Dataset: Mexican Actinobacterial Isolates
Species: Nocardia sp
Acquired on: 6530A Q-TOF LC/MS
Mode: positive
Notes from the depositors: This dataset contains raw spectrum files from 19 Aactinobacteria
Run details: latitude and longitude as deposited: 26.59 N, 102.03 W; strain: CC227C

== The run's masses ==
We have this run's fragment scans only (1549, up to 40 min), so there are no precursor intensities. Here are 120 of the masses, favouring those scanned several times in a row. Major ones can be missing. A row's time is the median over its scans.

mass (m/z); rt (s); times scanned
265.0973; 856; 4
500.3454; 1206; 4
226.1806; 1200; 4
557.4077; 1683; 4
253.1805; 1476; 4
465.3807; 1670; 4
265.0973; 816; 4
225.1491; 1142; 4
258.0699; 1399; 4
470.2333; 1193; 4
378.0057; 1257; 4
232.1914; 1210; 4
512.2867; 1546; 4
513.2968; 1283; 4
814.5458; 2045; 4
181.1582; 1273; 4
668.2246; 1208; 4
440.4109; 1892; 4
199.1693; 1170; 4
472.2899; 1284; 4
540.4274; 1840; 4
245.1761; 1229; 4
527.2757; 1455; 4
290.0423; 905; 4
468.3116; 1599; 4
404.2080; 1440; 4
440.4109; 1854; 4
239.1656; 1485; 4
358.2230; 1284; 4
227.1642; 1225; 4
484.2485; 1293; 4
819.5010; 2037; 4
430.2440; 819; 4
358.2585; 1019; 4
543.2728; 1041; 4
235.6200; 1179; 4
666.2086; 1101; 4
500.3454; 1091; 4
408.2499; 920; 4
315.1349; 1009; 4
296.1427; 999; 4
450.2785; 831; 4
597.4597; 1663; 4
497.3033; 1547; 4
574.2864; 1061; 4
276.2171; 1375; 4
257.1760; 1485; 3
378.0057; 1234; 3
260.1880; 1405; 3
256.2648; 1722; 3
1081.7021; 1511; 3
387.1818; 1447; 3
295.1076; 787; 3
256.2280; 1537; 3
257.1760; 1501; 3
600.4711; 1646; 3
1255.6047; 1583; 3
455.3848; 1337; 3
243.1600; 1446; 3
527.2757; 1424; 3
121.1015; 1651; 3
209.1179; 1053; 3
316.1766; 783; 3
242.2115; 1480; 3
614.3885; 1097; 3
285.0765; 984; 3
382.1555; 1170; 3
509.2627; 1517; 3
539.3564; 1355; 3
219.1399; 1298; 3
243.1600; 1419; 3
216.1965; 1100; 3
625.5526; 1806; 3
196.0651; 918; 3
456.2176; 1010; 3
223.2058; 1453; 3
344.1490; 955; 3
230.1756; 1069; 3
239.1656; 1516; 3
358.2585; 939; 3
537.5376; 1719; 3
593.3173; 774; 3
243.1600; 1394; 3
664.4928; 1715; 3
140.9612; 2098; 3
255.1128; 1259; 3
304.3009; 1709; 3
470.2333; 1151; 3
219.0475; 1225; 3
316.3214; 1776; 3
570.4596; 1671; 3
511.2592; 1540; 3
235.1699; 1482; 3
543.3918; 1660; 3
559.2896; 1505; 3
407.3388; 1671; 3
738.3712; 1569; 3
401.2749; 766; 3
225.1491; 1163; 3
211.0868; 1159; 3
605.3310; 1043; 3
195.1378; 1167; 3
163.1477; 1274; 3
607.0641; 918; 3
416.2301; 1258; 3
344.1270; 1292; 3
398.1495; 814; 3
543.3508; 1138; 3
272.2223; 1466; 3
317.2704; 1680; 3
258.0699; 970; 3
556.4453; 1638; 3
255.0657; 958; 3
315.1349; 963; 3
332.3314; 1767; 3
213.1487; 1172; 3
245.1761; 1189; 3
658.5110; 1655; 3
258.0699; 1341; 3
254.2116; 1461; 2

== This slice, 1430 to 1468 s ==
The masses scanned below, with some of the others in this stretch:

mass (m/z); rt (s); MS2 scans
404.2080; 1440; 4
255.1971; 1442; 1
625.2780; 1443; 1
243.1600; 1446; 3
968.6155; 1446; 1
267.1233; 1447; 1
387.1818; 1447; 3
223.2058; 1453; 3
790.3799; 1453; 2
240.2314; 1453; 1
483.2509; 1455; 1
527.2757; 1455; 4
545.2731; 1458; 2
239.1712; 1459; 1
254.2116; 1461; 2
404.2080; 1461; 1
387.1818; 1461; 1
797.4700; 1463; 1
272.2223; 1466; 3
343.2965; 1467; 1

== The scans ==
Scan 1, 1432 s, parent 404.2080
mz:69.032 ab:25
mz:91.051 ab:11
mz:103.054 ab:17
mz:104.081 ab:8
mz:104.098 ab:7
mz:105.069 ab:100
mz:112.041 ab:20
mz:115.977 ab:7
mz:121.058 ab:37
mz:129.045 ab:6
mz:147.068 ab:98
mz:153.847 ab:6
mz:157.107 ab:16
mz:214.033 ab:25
Best ion formula, uncertain: C23H26N5O2+.
Peak formulas, by exact mass:
- m/z 91.051 C2H7N2O2+
- m/z 103.054 C8H7+
- m/z 104.081 C3H10N3O+
- m/z 105.069 C8H9+
- m/z 129.045 C8H5N2+
- m/z 157.107 C6H13N4O+

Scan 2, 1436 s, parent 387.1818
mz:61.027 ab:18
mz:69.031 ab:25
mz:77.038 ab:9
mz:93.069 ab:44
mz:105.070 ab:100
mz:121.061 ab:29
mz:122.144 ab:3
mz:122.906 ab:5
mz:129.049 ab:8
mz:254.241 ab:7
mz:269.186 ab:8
C22H27O6+; most likely C22H26O6 as [M+H]+. No structure assigned.
Chance of each structure for C22H26O6 [M+H]+:
- Cc1ccc(C2OC3COC(c4ccc(C)cc4)OC3C(C(O)CO)O2)cc1, p=0.51
- Cc1ccc(C2OCC(C3OC(c4ccc(C)cc4)OC3C(O)CO)O2)cc1, p=0.05
- Cc1ccc(C2OCC(C(O)C(O)C3COC(c4ccc(C)cc4)O3)O2)cc1, p=0.04
- none of these, p=0.40
Peak formulas, by exact mass:
- m/z 61.027 C2H5O2+
- m/z 77.038 C6H5+
- m/z 93.069 C7H9+
- m/z 105.070 C8H9+
- m/z 269.186 C19H25O+

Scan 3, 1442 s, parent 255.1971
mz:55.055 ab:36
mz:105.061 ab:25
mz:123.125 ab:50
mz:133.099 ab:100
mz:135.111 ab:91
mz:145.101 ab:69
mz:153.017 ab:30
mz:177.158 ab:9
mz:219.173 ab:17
Low-mass fragments fit 55.055 C4H7+.

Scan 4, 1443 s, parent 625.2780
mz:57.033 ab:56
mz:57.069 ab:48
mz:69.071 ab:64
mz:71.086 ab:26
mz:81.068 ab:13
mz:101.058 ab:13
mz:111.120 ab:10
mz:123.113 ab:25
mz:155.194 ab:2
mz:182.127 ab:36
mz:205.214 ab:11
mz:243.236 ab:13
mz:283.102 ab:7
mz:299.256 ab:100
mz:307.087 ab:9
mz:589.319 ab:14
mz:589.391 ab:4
Low-mass fragments fit 71.086 C5H11+, 69.071 C5H9+, 57.069 C4H9+, 57.033 C3H5O+.

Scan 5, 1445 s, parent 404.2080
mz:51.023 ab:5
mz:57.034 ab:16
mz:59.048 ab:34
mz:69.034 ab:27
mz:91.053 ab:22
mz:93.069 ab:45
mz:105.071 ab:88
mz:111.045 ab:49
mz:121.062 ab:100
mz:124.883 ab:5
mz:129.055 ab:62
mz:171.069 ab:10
C22H30NO6+; most likely C22H26O6 as [M+NH4]+. No structure assigned.
Chance of each structure for C22H26O6 [M+NH4]+:
- Cc1ccc(C2OC3COC(c4ccc(C)cc4)OC3C(C(O)CO)O2)cc1, p=0.43
- Cc1ccc(C2OCC(C(O)C(O)C3COC(c4ccc(C)cc4)O3)O2)cc1, p=0.09
- Cc1ccccc1C1OC2COC(c3ccccc3C)OC2C(C(O)CO)O1, p=0.04
- Cc1ccc(C2OCC(C3OC(c4ccc(C)cc4)OC3C(O)CO)O2)cc1, p=0.03
- none of these, p=0.41
Peak formulas, by exact mass:
- m/z 51.023 C4H3+
- m/z 57.034 C3H5O+
- m/z 59.048 C3H7O+
- m/z 69.034 C4H5O+
- m/z 91.053 C7H7+
- m/z 93.069 C7H9+
- m/z 105.071 C8H9+
- m/z 111.045 C6H7O2+
- m/z 129.055 C6H9O3+

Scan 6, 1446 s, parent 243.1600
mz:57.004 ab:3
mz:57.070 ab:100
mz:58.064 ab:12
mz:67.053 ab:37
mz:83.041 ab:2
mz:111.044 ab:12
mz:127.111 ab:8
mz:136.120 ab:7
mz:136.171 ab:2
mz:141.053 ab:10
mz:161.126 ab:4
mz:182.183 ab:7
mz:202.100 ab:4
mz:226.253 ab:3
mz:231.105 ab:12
Ion formula C13H23O4+; adduct and structure open. This scan alone may not settle the call.
Chance of each structure for C13H22O4 [M+H]+:
- CCCCCCCC(=O)OCC1COC(=O)C1 (in silico), p=0.09
- none of these, p=0.91
Peak formulas, by exact mass:
- m/z 57.070 C4H9+
- m/z 67.053 C5H7+
- m/z 111.044 C6H7O2+
- m/z 127.111 C8H15O+
- m/z 141.053 C7H9O3+

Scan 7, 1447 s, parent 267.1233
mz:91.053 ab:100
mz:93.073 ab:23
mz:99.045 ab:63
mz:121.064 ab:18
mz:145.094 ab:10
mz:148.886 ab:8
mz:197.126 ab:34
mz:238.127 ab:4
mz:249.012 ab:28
Best ion formula, uncertain: C14H19O5+.
Peak formulas, by exact mass:
- m/z 91.053 C7H7+
- m/z 99.045 C5H7O2+
- m/z 121.064 C8H9O+

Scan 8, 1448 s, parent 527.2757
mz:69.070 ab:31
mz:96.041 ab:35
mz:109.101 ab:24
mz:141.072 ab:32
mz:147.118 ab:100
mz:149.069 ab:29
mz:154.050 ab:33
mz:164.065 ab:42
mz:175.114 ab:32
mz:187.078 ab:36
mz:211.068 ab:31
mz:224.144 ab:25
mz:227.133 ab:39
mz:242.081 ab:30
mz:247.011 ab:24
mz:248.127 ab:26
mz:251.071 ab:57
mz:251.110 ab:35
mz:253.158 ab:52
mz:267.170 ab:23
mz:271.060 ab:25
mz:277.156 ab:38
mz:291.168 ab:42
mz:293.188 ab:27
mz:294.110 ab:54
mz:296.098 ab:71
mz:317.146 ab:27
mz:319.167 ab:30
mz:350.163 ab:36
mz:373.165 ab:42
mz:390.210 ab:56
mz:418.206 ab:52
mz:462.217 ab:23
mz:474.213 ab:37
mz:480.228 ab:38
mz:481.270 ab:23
Formula candidates: C26H43N2O7S+, score 0.15. Losses from the precursor: CH2O2 to 481.270. Low-mass fragments fit 69.070 C5H9+.

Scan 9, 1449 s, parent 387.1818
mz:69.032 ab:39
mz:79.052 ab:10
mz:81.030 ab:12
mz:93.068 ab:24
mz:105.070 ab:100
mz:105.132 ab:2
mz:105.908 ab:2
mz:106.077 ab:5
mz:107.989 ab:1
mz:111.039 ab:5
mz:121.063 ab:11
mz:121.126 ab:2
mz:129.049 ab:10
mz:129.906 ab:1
Tentatively Cc1ccc(C2OC3COC(c4ccc(C)cc4)OC3C(C(O)CO)O2)cc1 (C22H26O6, [M+H]+).
Chance of each structure for C22H26O6 [M+H]+:
- Cc1ccc(C2OC3COC(c4ccc(C)cc4)OC3C(C(O)CO)O2)cc1, p=0.60
- none of these, p=0.40
Peak formulas, by exact mass:
- m/z 69.032 C4H5O+
- m/z 93.068 C7H9+
- m/z 105.070 C8H9+
- m/z 121.063 C8H9O+

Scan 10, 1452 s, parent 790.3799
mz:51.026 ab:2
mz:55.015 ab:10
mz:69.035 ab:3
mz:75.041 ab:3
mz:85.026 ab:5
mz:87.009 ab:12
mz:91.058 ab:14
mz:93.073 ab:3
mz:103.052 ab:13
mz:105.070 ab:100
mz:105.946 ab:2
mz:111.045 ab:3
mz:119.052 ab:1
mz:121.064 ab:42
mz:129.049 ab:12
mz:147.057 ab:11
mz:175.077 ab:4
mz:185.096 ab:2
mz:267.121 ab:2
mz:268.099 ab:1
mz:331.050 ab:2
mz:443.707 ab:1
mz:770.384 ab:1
C44H56NO12+; most likely C22H26O6 as [2M+NH4]+. No structure assigned. This ion alone may not settle the call.
Peak formulas, by exact mass:
- m/z 105.070 C8H9+
- m/z 121.064 C8H9O+

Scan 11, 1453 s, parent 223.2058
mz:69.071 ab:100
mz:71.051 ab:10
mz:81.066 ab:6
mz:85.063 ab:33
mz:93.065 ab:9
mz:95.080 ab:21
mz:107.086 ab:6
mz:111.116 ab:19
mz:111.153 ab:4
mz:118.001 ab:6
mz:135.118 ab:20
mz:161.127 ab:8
C15H27O+; most likely C15H26O as [M+H]+. No structure assigned.
Peak formulas, by exact mass:
- m/z 69.071 C5H9+
- m/z 71.051 C4H7O+
- m/z 85.063 C5H9O+
- m/z 107.086 C8H11+
- m/z 111.116 C8H15+
- m/z 135.118 C10H15+

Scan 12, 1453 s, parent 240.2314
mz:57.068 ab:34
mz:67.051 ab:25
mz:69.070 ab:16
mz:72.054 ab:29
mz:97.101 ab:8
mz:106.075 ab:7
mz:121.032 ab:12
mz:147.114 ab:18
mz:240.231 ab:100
Ion formula C15H30NO+; adduct and structure open. This ion alone may not settle the call.

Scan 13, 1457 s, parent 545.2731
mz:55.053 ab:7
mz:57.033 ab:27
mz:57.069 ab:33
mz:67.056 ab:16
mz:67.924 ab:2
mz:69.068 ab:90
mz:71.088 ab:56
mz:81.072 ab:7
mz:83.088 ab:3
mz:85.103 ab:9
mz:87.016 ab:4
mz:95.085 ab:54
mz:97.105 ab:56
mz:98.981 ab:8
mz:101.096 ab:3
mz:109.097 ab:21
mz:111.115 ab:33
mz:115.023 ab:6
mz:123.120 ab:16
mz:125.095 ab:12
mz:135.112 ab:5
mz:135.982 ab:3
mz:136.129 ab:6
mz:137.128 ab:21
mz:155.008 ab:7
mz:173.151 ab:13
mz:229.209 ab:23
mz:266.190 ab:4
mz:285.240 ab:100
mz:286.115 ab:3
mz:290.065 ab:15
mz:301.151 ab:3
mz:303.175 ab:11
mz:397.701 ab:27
Low-mass fragments fit 85.103 C6H13+, 69.068 C5H9+, 57.069 C4H9+, 57.033 C3H5O+, 55.053 C4H7+.

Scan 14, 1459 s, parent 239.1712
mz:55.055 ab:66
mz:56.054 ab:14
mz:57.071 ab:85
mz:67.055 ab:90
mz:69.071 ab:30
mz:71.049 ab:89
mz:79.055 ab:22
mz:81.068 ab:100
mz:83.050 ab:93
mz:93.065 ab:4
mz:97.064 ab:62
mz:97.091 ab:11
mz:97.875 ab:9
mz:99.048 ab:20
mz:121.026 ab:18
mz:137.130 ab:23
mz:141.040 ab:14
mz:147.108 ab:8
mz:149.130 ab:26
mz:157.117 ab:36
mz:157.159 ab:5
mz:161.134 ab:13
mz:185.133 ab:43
Low-mass fragments fit 69.071 C5H9+, 57.071 C4H9+, 55.055 C4H7+.

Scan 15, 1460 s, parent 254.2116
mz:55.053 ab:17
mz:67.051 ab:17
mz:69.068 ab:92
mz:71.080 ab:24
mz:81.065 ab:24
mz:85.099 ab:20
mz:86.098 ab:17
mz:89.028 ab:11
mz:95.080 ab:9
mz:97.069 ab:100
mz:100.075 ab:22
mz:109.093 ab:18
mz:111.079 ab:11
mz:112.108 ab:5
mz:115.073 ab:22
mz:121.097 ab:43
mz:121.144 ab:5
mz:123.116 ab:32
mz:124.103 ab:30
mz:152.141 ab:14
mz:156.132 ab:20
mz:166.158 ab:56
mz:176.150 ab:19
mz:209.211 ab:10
Best ion formula, uncertain: C15H28NO2+. Some main peaks are unassigned, so the spectrum may be mixed.

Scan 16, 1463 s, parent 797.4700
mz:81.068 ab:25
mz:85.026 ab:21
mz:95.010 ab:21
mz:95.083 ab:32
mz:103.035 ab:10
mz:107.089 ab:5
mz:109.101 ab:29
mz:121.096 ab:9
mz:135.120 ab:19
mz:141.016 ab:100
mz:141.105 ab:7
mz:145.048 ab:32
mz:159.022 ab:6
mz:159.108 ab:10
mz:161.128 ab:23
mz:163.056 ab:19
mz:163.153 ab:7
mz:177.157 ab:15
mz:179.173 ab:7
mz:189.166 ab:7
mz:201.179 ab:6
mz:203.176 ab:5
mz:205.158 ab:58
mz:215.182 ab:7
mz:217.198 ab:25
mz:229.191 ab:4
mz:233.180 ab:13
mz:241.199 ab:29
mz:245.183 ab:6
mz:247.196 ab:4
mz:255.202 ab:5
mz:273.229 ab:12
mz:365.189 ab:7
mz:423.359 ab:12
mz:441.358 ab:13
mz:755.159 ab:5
Best ion formula, uncertain: C42H69O14+. This scan alone may not settle the call. Some main peaks are unassigned, so the spectrum may be mixed.

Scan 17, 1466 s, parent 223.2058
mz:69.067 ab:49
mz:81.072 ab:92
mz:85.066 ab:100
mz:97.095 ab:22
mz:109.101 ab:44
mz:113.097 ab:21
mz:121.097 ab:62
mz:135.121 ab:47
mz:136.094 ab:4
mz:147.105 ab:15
Tentatively Cedrol, CC1CCC2C(C)(C)C3CC12CCC3(C)O (C15H26O, [M+H]+). Some main peaks are unassigned, so the spectrum may be mixed.

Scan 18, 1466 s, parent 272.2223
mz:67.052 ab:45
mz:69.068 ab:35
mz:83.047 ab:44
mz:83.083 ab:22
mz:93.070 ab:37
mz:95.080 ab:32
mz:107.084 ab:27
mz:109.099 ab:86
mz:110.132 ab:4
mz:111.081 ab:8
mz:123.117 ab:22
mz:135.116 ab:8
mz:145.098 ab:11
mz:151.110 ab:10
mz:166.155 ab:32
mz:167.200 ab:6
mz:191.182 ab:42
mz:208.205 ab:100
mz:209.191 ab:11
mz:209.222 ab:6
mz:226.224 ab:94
Ion formula C15H30NO3+; adduct and structure open. Some main peaks are unassigned, so the spectrum may be mixed.

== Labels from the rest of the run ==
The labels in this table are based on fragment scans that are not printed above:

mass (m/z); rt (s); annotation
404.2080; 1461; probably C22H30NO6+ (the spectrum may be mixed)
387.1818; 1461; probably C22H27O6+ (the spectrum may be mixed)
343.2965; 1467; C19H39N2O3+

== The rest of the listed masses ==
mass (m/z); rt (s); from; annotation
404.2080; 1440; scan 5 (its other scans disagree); probably C22H26O6 [M+NH4]+
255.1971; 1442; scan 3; not assigned
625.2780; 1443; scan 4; not assigned
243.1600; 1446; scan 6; probably C13H23O4+
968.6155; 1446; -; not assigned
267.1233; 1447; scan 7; tentatively C14H19O5+
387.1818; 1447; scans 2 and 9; tentatively Cc1ccc(C2OC3COC(c4ccc(C)cc4)OC3C(C(O)CO)O2)cc1, C22H26O6 [M+H]+
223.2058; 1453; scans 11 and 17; tentatively Cedrol, C15H26O [M+H]+ (the spectrum may be mixed)
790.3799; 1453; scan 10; probably C22H26O6 [2M+NH4]+
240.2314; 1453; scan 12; probably C15H30NO+
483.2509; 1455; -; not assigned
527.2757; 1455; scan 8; not assigned
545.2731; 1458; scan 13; not assigned
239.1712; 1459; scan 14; not assigned
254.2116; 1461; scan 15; tentatively C15H28NO2+ (the spectrum may be mixed)
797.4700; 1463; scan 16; tentatively C42H69O14+ (the spectrum may be mixed)
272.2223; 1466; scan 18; probably C15H30NO3+ (the spectrum may be mixed)